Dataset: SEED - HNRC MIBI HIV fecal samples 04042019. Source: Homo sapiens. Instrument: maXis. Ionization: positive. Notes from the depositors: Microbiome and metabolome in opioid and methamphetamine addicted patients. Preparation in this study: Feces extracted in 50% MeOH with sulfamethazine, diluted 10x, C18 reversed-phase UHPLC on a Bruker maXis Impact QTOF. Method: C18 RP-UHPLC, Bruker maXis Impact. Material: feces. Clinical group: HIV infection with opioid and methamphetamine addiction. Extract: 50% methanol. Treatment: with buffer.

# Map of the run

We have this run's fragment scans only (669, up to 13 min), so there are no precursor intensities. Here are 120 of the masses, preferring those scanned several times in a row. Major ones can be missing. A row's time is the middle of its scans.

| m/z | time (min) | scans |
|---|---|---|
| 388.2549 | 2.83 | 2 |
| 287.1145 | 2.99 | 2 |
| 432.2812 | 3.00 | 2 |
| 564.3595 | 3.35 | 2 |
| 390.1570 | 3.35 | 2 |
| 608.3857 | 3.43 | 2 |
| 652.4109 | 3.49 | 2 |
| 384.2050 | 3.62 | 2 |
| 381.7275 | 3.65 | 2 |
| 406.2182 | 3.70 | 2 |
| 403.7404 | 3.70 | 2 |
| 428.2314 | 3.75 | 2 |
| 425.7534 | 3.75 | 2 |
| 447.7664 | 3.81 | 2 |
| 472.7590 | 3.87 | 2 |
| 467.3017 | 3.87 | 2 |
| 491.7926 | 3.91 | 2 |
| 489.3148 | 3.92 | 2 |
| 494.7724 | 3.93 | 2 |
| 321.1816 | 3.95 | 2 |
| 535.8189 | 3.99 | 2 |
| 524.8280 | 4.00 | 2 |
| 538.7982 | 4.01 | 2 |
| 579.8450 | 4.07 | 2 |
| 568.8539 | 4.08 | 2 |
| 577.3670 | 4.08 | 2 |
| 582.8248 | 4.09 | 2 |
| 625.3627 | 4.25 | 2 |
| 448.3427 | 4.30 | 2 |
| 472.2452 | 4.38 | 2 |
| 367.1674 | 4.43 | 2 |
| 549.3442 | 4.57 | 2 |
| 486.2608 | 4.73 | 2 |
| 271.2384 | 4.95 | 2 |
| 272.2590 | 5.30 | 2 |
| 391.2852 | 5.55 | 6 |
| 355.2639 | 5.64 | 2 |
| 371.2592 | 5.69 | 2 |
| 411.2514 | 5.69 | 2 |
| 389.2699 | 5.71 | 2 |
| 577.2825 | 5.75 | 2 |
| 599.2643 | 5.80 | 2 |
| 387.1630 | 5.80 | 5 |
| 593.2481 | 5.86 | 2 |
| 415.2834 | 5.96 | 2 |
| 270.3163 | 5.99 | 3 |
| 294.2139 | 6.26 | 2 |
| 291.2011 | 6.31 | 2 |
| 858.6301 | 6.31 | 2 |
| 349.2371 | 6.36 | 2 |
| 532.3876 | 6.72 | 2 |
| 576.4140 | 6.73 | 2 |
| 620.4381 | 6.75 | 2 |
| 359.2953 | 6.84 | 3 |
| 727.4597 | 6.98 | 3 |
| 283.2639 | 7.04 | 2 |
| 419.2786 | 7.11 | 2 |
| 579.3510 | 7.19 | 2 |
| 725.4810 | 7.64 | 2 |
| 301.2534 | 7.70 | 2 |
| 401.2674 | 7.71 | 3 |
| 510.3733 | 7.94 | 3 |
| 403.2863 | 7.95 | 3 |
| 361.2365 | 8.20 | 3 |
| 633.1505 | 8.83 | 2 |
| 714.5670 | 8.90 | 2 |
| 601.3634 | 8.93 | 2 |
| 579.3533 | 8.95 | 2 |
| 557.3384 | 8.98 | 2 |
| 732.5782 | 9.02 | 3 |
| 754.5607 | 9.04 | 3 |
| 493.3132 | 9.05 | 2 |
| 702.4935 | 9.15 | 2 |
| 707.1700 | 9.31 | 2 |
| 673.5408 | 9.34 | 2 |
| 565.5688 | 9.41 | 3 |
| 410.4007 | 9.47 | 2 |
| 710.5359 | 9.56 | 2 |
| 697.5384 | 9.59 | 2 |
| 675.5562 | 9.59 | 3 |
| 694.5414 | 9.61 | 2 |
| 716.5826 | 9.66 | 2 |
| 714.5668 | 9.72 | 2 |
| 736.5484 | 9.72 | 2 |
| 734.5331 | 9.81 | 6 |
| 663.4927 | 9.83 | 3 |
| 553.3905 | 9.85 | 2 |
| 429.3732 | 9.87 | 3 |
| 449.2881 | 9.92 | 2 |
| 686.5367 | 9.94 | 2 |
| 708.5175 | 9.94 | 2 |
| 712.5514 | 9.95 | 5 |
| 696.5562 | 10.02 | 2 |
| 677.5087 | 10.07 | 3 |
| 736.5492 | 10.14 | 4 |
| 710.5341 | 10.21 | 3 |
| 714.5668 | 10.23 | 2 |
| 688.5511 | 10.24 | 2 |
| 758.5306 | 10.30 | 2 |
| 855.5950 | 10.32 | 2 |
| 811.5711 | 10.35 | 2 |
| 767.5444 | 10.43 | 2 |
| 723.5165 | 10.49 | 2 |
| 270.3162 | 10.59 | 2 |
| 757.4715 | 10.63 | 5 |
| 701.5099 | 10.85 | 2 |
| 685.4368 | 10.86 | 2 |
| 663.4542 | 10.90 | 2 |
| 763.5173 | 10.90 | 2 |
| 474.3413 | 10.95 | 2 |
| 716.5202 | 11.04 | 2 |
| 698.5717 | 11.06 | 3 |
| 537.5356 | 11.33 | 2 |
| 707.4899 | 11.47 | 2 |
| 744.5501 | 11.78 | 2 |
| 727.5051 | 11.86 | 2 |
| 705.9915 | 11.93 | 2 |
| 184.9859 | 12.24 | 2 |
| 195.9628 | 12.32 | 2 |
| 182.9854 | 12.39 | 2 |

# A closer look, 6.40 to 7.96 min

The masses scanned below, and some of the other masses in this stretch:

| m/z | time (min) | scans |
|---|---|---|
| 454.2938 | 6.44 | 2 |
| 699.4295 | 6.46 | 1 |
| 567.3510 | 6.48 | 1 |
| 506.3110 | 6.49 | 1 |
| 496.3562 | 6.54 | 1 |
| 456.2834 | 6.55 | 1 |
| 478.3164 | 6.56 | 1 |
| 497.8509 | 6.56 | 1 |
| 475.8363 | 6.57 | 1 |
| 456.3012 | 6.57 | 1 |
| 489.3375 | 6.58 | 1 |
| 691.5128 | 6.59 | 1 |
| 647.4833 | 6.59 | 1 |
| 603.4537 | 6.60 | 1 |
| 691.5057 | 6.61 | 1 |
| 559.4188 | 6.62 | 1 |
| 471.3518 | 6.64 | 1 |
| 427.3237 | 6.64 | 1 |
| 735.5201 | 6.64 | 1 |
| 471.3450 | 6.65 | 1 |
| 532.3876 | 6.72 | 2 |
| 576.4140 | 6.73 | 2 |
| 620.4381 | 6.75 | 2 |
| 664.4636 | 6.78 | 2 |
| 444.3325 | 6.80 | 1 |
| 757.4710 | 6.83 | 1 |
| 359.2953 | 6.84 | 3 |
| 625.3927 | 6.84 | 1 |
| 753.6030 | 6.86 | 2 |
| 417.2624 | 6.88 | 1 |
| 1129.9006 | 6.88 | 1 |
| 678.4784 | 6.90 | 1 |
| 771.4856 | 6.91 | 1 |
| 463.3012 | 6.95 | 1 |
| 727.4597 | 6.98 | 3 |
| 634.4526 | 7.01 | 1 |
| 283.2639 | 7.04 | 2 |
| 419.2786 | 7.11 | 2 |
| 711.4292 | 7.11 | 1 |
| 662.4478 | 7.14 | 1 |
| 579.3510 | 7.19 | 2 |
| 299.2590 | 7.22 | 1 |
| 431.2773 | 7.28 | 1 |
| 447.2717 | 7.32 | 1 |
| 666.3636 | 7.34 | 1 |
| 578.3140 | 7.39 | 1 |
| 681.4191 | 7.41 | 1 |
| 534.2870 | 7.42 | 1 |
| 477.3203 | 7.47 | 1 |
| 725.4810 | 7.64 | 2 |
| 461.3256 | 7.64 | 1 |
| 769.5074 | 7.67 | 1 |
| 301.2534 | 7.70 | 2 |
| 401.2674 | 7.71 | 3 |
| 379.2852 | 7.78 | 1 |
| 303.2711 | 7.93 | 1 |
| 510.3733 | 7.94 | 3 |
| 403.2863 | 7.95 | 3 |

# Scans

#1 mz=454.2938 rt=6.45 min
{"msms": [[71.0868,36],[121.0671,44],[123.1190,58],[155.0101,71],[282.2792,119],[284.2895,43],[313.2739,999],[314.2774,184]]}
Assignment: Level 3: LPE 16:0 | C21H44NO7P | [M+H]+. Branching and the place of the chain on the backbone are not determined.
Peak formulas, by exact mass:
313.2739 C19H37O3+
282.2792 C18H36NO+
155.0101 C3H8O5P+

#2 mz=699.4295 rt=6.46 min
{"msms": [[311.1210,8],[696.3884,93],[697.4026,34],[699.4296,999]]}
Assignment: Ion formula C35H64NaO12+; adduct and structure open. This ion alone may not settle the call.

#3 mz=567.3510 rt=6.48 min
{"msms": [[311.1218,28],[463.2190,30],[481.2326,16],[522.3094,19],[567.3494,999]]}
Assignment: Ion formula C29H52NaO9+; adduct and structure open. This ion alone may not settle the call.

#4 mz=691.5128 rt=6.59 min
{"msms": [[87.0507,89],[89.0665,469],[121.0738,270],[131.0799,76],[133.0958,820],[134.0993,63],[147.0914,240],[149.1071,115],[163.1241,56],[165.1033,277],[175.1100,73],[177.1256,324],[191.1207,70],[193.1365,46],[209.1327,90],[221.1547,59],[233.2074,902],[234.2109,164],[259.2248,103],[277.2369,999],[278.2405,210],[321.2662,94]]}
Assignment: By mass alone: 149.1071 C9H13N2+, 147.0914 C9H11N2+.

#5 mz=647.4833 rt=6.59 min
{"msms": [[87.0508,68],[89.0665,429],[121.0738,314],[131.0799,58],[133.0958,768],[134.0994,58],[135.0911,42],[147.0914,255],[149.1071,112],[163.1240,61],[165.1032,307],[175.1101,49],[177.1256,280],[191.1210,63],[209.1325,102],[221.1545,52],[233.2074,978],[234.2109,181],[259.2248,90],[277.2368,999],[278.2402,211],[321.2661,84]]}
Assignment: By mass alone: 149.1071 C9H13N2+, 147.0914 C9H11N2+.

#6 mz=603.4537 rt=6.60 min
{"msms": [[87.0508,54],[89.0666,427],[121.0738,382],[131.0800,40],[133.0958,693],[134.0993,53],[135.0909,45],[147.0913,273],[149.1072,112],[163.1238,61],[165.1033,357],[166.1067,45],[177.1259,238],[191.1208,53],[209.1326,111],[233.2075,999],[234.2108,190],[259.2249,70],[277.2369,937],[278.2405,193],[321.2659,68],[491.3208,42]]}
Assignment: By mass alone: 163.1238 C10H15N2+, 149.1072 C9H13N2+, 147.0913 C9H11N2+.

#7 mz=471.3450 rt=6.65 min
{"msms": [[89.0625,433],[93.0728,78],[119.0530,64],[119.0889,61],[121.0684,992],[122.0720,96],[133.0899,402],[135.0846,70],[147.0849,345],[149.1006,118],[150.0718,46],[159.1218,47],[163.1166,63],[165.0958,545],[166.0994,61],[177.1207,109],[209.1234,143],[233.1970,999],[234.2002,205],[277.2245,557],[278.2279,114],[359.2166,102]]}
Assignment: Tentative composition C30H47O4+. A better scan would help confirm this. Some main peaks are unassigned, so the spectrum may be mixed.

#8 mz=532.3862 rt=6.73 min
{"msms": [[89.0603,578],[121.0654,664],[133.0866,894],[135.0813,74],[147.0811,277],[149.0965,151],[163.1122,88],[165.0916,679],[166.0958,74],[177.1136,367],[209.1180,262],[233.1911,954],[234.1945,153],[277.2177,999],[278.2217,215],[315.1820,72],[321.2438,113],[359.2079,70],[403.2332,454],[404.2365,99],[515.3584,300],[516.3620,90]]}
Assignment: Likely CC(C)(C)CC(C)(C)c1ccc(OCCOCCOCCOCCOCCOCCOCCO)cc1 (C28H50O8, [M+NH4]+). Likely class: Benzene and substituted derivatives.
Chance of each structure for C28H50O8 [M+NH4]+:
CC(C)(C)CC(C)(C)c1ccc(OCCOCCOCCOCCOCCOCCOCCO)cc1: 0.76
none of these: 0.24
Peak formulas, by exact mass:
515.3584 C28H51O8+
403.2332 C20H35O8+ (piece *c1ccc(OCCOCCOCCOCCOCCOCCOCCO)cc1)
359.2079 C18H31O7+
315.1820 C16H27O6+
277.2177 C18H29O2+ (piece *CCOCCOc1ccc(C(C)(C)CC(C)(C)C)cc1)
233.1911 C16H25O+ (piece *CCOc1ccc(C(C)(C)CC(C)(C)C)cc1)
209.1180 C12H17O3+
165.0916 C10H13O2+
163.1122 C11H15O+
149.0965 C10H13O+
147.0811 C10H11O+
135.0813 C9H11O+
121.0654 C8H9O+

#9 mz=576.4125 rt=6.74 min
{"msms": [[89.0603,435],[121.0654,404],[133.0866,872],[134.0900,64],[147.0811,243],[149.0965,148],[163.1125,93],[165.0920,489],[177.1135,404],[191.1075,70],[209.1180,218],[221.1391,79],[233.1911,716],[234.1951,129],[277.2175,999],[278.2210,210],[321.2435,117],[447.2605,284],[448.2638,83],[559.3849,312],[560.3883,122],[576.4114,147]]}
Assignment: Tentatively Anapoe-X-114, CC(C)(C)CC(C)(C)c1ccc(OCCOCCOCCOCCOCCOCCOCCOCCO)cc1 (C30H54O9, [M+NH4]+). Likely class: Benzene and substituted derivatives.
Chance of each structure for C30H54O9 [M+NH4]+:
Anapoe-X-114, CC(C)(C)CC(C)(C)c1ccc(OCCOCCOCCOCCOCCOCCOCCOCCO)cc1: 0.59
none of these: 0.41
Peak formulas, by exact mass:
576.4114 C30H58NO9+ (precursor)
559.3849 C30H55O9+
447.2605 C22H39O9+
277.2175 C18H29O2+
233.1911 C16H25O+
221.1391 C10H21O5+
209.1180 C12H17O3+
191.1075 C12H15O2+
177.1135 C8H17O4+
165.0920 C10H13O2+
163.1125 C11H15O+
149.0965 C10H13O+
147.0811 C10H11O+
133.0866 C6H13O3+
121.0654 C8H9O+
89.0603 C4H9O2+

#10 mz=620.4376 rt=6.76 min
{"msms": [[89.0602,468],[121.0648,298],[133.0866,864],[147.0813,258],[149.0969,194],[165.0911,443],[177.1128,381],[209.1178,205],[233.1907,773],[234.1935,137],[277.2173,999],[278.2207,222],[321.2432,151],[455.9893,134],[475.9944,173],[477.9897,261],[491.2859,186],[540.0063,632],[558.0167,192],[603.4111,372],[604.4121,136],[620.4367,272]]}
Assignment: Tentatively Igepal CA, CC(C)(C)CC(C)(C)c1ccc(OCCOCCOCCOCCOCCOCCOCCOCCOCCO)cc1 (C32H58O10, [M+NH4]+). Likely class: Benzene and substituted derivatives.
Chance of each structure for C32H58O10 [M+NH4]+:
Igepal CA, CC(C)(C)CC(C)(C)c1ccc(OCCOCCOCCOCCOCCOCCOCCOCCOCCO)cc1: 0.51
CCCCCCCCc1ccc(OCCOCCOCCOCCOCCOCCOCCOCCOCCO)cc1: 0.13
CC(C)CCCCCc1ccc(OCCOCCOCCOCCOCCOCCOCCOCCOCCO)cc1: 0.04
none of these: 0.32
Peak formulas, by exact mass:
620.4367 C32H62NO10+ (precursor)
603.4111 C32H59O10+
491.2859 C24H43O10+
321.2432 C20H33O3+
277.2173 C18H29O2+
233.1907 C16H25O+
209.1178 C12H17O3+
177.1128 C8H17O4+
165.0911 C10H13O2+
149.0969 C10H13O+
147.0813 C10H11O+
133.0866 C6H13O3+
121.0648 C8H9O+
89.0602 C4H9O2+

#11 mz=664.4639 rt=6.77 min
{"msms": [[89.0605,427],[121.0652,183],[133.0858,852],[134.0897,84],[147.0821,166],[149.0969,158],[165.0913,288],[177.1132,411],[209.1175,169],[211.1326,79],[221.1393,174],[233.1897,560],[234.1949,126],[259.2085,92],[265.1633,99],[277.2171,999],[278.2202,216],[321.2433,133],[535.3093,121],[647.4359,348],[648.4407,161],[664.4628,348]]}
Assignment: Ion C34H66NO11+, likely [M+NH4]+ of C34H62O11; structure open.
Chance of each structure for C34H62O11 [M+NH4]+:
Oxtoxynol-10, CC(C)(C)CC(C)(C)c1ccc(OCCOCCOCCOCCOCCOCCOCCOCCOCCOCCO)cc1: 0.47
CCCCCCCCc1ccc(OCCOCCOCCOCCOCCOCCOCCOCCOCCOCCO)cc1: 0.09
CCCCCC(C)(C)c1ccc(OCCOCCOCCOCCOCCOCCOCCOCCOCCOCCO)cc1: 0.03
none of these: 0.41
Peak formulas, by exact mass:
664.4628 C34H66NO11+ (precursor)
647.4359 C34H63O11+
321.2433 C20H33O3+
277.2171 C18H29O2+
233.1897 C16H25O+
221.1393 C10H21O5+
211.1326 C12H19O3+
209.1175 C12H17O3+
177.1132 C8H17O4+
165.0913 C10H13O2+
149.0969 C10H13O+
133.0858 C6H13O3+
121.0652 C8H9O+
89.0605 C4H9O2+

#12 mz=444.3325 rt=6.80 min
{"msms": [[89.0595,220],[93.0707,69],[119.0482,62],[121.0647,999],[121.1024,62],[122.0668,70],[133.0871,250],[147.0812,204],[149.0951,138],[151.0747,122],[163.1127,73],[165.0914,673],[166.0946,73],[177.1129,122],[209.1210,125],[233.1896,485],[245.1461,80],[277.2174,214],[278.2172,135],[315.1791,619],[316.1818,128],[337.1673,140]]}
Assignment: Tentatively CC(C)(C)CC(C)(C)c1ccc(OCCOCCOCCOCCOCCO)cc1 (C24H42O6, [M+NH4]+). Likely class: Benzene and substituted derivatives.
Chance of each structure for C24H42O6 [M+NH4]+:
CC(C)(C)CC(C)(C)c1ccc(OCCOCCOCCOCCOCCO)cc1: 0.67
CCCCCC(C)(C)c1ccc(OCCOCCOCCOCCOCCO)cc1: 0.04
none of these: 0.29
Peak formulas, by exact mass:
233.1896 C16H25O+
209.1210 C15H15N+•
165.0914 C10H13O2+
163.1127 C11H15O+
147.0812 C10H11O+
121.1024 C9H13+
121.0647 C8H9O+
93.0707 C7H9+

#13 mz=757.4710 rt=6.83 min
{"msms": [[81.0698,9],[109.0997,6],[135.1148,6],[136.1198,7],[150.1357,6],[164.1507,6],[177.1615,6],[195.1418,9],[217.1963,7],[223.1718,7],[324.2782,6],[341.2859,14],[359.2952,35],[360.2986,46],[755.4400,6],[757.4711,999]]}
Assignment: Ion C38H70NaO13+, likely [M+Na]+ of C38H70O13; structure open. This ion alone may not settle the call.
Peak formulas, by exact mass:
757.4711 C38H70NaO13+ (precursor)
359.2952 C24H39O2+
341.2859 C24H37O+
217.1963 C16H25+
81.0698 C6H9+

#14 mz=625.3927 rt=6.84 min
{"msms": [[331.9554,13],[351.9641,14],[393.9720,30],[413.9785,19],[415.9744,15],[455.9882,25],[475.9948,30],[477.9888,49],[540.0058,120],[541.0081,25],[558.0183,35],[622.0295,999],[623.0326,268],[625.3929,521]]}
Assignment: Ion formula C32H58NaO10+; adduct and structure open. This ion alone may not settle the call. Some main peaks are unassigned, so the spectrum may be mixed.

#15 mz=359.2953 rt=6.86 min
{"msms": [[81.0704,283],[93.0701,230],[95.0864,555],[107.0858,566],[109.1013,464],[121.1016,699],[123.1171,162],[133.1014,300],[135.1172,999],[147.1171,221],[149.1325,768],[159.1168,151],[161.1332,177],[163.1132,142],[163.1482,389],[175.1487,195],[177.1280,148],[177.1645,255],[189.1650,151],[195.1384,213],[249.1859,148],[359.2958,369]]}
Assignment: Ion formula C24H39O2+; adduct and structure open. Likely class: Steroids and steroid derivatives.
Peak formulas, by exact mass:
359.2958 C24H39O2+ (precursor)
249.1859 C16H25O2+
195.1384 C12H19O2+
189.1650 C14H21+
177.1645 C13H21+
177.1280 C12H17O+
175.1487 C13H19+
163.1482 C12H19+
161.1332 C12H17+
159.1168 C12H15+
149.1325 C11H17+
147.1171 C11H15+
135.1172 C10H15+
133.1014 C10H13+
123.1171 C9H15+
121.1016 C9H13+
109.1013 C8H13+
107.0858 C8H11+
95.0864 C7H11+
93.0701 C7H9+
81.0704 C6H9+

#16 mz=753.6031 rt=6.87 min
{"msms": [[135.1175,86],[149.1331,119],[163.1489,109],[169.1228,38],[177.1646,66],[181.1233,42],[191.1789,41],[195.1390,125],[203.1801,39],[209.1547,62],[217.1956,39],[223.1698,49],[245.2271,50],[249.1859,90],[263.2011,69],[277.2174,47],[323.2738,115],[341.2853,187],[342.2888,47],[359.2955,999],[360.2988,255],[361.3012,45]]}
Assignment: Ion formula C48H81O6+; adduct and structure open. Likely class: Steroids and steroid derivatives.
Peak formulas, by exact mass:
359.2955 C24H39O2+
341.2853 C24H37O+
323.2738 C24H35+
277.2174 C18H29O2+
263.2011 C17H27O2+
249.1859 C16H25O2+
245.2271 C18H29+
223.1698 C14H23O2+
209.1547 C13H21O2+
195.1390 C12H19O2+
191.1789 C14H23+
181.1233 C11H17O2+
177.1646 C13H21+
163.1489 C12H19+
149.1331 C11H17+
135.1175 C10H15+

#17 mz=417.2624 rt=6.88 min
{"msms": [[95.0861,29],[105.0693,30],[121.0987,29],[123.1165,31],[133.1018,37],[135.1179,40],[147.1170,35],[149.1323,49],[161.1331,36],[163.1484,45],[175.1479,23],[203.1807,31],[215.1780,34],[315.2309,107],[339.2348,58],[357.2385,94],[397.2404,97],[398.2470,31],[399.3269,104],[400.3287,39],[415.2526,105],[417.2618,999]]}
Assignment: By mass alone: 163.1484 C12H19+, 161.1331 C12H17+, 149.1323 C11H17+, 147.1170 C11H15+, 135.1179 C10H15+, 133.1018 C10H13+, 123.1165 C9H15+, 95.0861 C7H11+.

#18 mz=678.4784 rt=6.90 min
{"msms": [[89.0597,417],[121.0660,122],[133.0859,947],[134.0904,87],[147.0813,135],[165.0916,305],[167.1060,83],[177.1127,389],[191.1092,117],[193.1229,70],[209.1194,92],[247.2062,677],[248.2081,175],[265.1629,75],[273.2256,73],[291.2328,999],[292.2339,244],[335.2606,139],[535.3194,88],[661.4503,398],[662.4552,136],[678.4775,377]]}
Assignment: [M+NH4]+ of C35H64O11; a weak lead is CCCCCCCCCc1ccc(OCCOCCOCCOCCOCCOCCOCCOCCOCCOCCO)cc1 or something close to it.
Chance of each structure for C35H64O11 [M+NH4]+:
CCCCCCCCCc1ccc(OCCOCCOCCOCCOCCOCCOCCOCCOCCOCCO)cc1: 0.27
CCCCCCC(C)(C)c1ccc(OCCOCCOCCOCCOCCOCCOCCOCCOCCOCCO)cc1: 0.16
CC(C)CC(C)CC(C)c1ccc(OCCOCCOCCOCCOCCOCCOCCOCCOCCOCCO)cc1: 0.04
none of these: 0.53
Peak formulas, by exact mass:
678.4775 C35H68NO11+ (precursor)
661.4503 C35H65O11+
335.2606 C21H35O3+
291.2328 C19H31O2+
247.2062 C17H27O+
193.1229 C12H17O2+
177.1127 C8H17O4+
165.0916 C10H13O2+
147.0813 C10H11O+
133.0859 C6H13O3+
121.0660 C8H9O+
89.0597 C4H9O2+

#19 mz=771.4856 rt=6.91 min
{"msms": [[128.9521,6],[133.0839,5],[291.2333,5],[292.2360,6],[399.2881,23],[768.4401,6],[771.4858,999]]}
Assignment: Tentative composition C39H72NaO13+. This ion alone may not settle the call.
Peak formulas, by exact mass:
771.4858 C39H72NaO13+ (precursor)
399.2881 C24H40NaO3+
291.2333 C19H31O2+

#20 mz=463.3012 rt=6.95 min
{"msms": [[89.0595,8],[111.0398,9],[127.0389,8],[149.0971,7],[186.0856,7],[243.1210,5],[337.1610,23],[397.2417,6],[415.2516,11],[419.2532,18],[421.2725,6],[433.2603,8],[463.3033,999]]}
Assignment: Tentative composition C25H44NaO6+. A better scan would help confirm this.

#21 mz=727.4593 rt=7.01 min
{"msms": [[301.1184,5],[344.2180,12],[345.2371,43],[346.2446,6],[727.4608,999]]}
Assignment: Tentative composition C37H68NaO12+. This ion alone may not settle the call.

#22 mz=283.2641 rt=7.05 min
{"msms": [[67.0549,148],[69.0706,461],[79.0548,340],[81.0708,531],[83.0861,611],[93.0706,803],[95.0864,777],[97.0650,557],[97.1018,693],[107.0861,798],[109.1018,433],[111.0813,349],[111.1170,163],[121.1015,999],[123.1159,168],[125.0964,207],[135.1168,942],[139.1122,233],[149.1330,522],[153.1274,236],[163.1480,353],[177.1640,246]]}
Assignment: Ion C18H35O2+, likely [M+H]+ of C18H34O2; structure open. Likely class: Fatty Acyls.
Peak formulas, by exact mass:
153.1274 C10H17O+
149.1330 C11H17+
139.1122 C9H15O+
135.1168 C10H15+
125.0964 C8H13O+
121.1015 C9H13+
111.1170 C8H15+
111.0813 C7H11O+
109.1018 C8H13+
107.0861 C8H11+
97.1018 C7H13+
97.0650 C6H9O+
95.0864 C7H11+
93.0706 C7H9+
83.0861 C6H11+
81.0708 C6H9+
79.0548 C6H7+
69.0706 C5H9+
67.0549 C5H7+

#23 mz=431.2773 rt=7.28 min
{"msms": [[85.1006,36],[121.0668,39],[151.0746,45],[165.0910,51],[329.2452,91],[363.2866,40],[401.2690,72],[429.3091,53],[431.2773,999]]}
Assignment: Tentative composition C24H40NaO5+.
Peak formulas, by exact mass:
431.2773 C24H40NaO5+ (precursor)
401.2690 C23H38NaO4+
329.2452 C20H34NaO2+
165.0910 C10H13O2+
85.1006 C6H13+

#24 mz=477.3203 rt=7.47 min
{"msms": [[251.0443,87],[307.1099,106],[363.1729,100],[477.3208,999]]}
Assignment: Tentative composition C26H46NaO6+. This ion alone may not settle the call.

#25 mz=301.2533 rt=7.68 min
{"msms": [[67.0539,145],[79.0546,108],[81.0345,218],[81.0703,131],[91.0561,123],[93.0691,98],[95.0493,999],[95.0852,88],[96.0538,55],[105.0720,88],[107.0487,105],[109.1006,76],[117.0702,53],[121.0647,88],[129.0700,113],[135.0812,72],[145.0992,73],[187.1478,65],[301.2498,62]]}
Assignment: Ion formula C21H33O+; adduct and structure open.
Chance of each structure:
2-[(1E,8Z,11Z)-heptadeca-1,8,11-trienyl]furan, CCCCCC=CCC=CCCCCCC=Cc1ccco1 as [M+H]+: 0.44
1,4-Epoxy-16-hydroxyheneicos-1,3,12,14-tetraene, CCCCCC(O)C=CC=CCCCCCCCc1ccco1 as [M+H-H2O]+: 0.09
none of these: 0.47
Peak formulas, by exact mass:
301.2498 C21H33O+ (precursor)
187.1478 C14H19+
135.0812 C9H11O+
129.0700 C10H9+
121.0647 C8H9O+
117.0702 C9H9+
109.1006 C8H13+
107.0487 C7H7O+
95.0852 C7H11+
95.0493 C6H7O+
81.0703 C6H9+
81.0345 C5H5O+
79.0546 C6H7+
67.0539 C5H7+

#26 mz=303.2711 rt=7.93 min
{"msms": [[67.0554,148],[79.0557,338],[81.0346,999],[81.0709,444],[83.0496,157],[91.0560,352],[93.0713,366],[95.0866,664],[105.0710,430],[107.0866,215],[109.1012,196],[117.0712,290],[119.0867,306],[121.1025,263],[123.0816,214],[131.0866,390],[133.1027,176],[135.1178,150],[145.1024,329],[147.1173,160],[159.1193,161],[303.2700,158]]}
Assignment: By mass alone: 145.1024 C11H13+, 135.1178 C10H15+, 131.0866 C10H11+, 119.0867 C9H11+, 107.0866 C8H11+, 95.0866 C7H11+, 83.0496 C5H7O+, 81.0709 C6H9+.

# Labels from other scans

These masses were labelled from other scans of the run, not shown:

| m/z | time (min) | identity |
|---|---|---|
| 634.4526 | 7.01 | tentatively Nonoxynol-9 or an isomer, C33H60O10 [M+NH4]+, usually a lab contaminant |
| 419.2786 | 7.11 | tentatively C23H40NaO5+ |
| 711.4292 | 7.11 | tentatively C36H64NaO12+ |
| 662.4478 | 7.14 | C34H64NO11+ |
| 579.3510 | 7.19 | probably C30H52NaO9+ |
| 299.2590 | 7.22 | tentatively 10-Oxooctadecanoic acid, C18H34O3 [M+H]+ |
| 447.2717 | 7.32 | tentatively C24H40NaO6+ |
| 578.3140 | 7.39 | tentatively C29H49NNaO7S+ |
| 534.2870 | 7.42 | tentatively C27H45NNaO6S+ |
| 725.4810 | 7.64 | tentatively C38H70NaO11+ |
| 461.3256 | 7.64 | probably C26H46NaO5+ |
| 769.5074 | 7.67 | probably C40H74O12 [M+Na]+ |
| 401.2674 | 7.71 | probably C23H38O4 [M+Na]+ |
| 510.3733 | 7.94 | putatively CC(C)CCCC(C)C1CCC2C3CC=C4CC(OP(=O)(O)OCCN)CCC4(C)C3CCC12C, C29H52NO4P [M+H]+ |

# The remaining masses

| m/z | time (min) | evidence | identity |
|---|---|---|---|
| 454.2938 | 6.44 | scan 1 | LPE 16:0, C21H44NO7P [M+H]+ |
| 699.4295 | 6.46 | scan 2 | probably C35H64NaO12+ |
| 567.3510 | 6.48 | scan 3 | probably C29H52NaO9+ |
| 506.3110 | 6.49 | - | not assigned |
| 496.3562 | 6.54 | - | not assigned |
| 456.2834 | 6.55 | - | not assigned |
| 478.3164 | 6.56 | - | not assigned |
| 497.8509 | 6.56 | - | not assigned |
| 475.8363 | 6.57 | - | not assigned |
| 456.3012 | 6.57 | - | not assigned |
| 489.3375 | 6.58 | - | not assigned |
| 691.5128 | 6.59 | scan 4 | not assigned |
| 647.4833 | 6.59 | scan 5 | not assigned |
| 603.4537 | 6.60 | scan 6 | not assigned |
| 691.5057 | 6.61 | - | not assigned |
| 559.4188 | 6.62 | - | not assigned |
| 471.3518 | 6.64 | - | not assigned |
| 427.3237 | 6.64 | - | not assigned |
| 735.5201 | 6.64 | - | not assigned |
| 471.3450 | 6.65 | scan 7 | tentatively C30H47O4+ (the spectrum may be mixed) |
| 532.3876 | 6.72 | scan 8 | likely CC(C)(C)CC(C)(C)c1ccc(OCCOCCOCCOCCOCCOCCOCCO)cc1, C28H50O8 [M+NH4]+, usually a lab contaminant |
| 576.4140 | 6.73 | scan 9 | tentatively Anapoe-X-114, C30H54O9 [M+NH4]+, usually a lab contaminant |
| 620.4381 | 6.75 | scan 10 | tentatively Igepal CA, C32H58O10 [M+NH4]+, usually a lab contaminant |
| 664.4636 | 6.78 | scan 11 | probably C34H62O11 [M+NH4]+ |
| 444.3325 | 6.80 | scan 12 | tentatively CC(C)(C)CC(C)(C)c1ccc(OCCOCCOCCOCCOCCO)cc1, C24H42O6 [M+NH4]+, usually a lab contaminant |
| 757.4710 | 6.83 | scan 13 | probably C38H70O13 [M+Na]+ |
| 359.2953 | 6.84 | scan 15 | C24H39O2+ |
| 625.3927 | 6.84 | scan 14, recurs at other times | probably C32H58NaO10+ (the spectrum may be mixed) (perhaps background, or a peak's tail) |
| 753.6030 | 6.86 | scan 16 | C48H81O6+ |
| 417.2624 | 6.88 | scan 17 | not assigned |
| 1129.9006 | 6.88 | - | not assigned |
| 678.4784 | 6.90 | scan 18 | tentatively CCCCCCCCCc1ccc(OCCOCCOCCOCCOCCOCCOCCOCCOCCOCCO)cc1 or an isomer, C35H64O11 [M+NH4]+, usually a lab contaminant |
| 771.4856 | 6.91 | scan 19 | tentatively C39H72NaO13+ |
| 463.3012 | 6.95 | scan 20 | tentatively C25H44NaO6+ |
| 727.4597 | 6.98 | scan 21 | tentatively C37H68NaO12+ |
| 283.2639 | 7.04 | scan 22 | probably C18H34O2 [M+H]+ |
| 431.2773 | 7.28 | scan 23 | tentatively C24H40NaO5+ |
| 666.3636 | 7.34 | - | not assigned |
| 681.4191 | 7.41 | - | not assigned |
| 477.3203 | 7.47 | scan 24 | tentatively C26H46NaO6+ |
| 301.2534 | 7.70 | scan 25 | C21H33O+ |
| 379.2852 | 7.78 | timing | probably [M+H]+ of the molecule that gives 401.2674 (C23H38O4) |
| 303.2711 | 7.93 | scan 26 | not assigned |
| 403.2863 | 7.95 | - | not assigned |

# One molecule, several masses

- At 7.71 min, 2 masses probably come from one molecule, C23H38O4: 401.2674 [M+Na]+ and 379.2852 [M+H]+.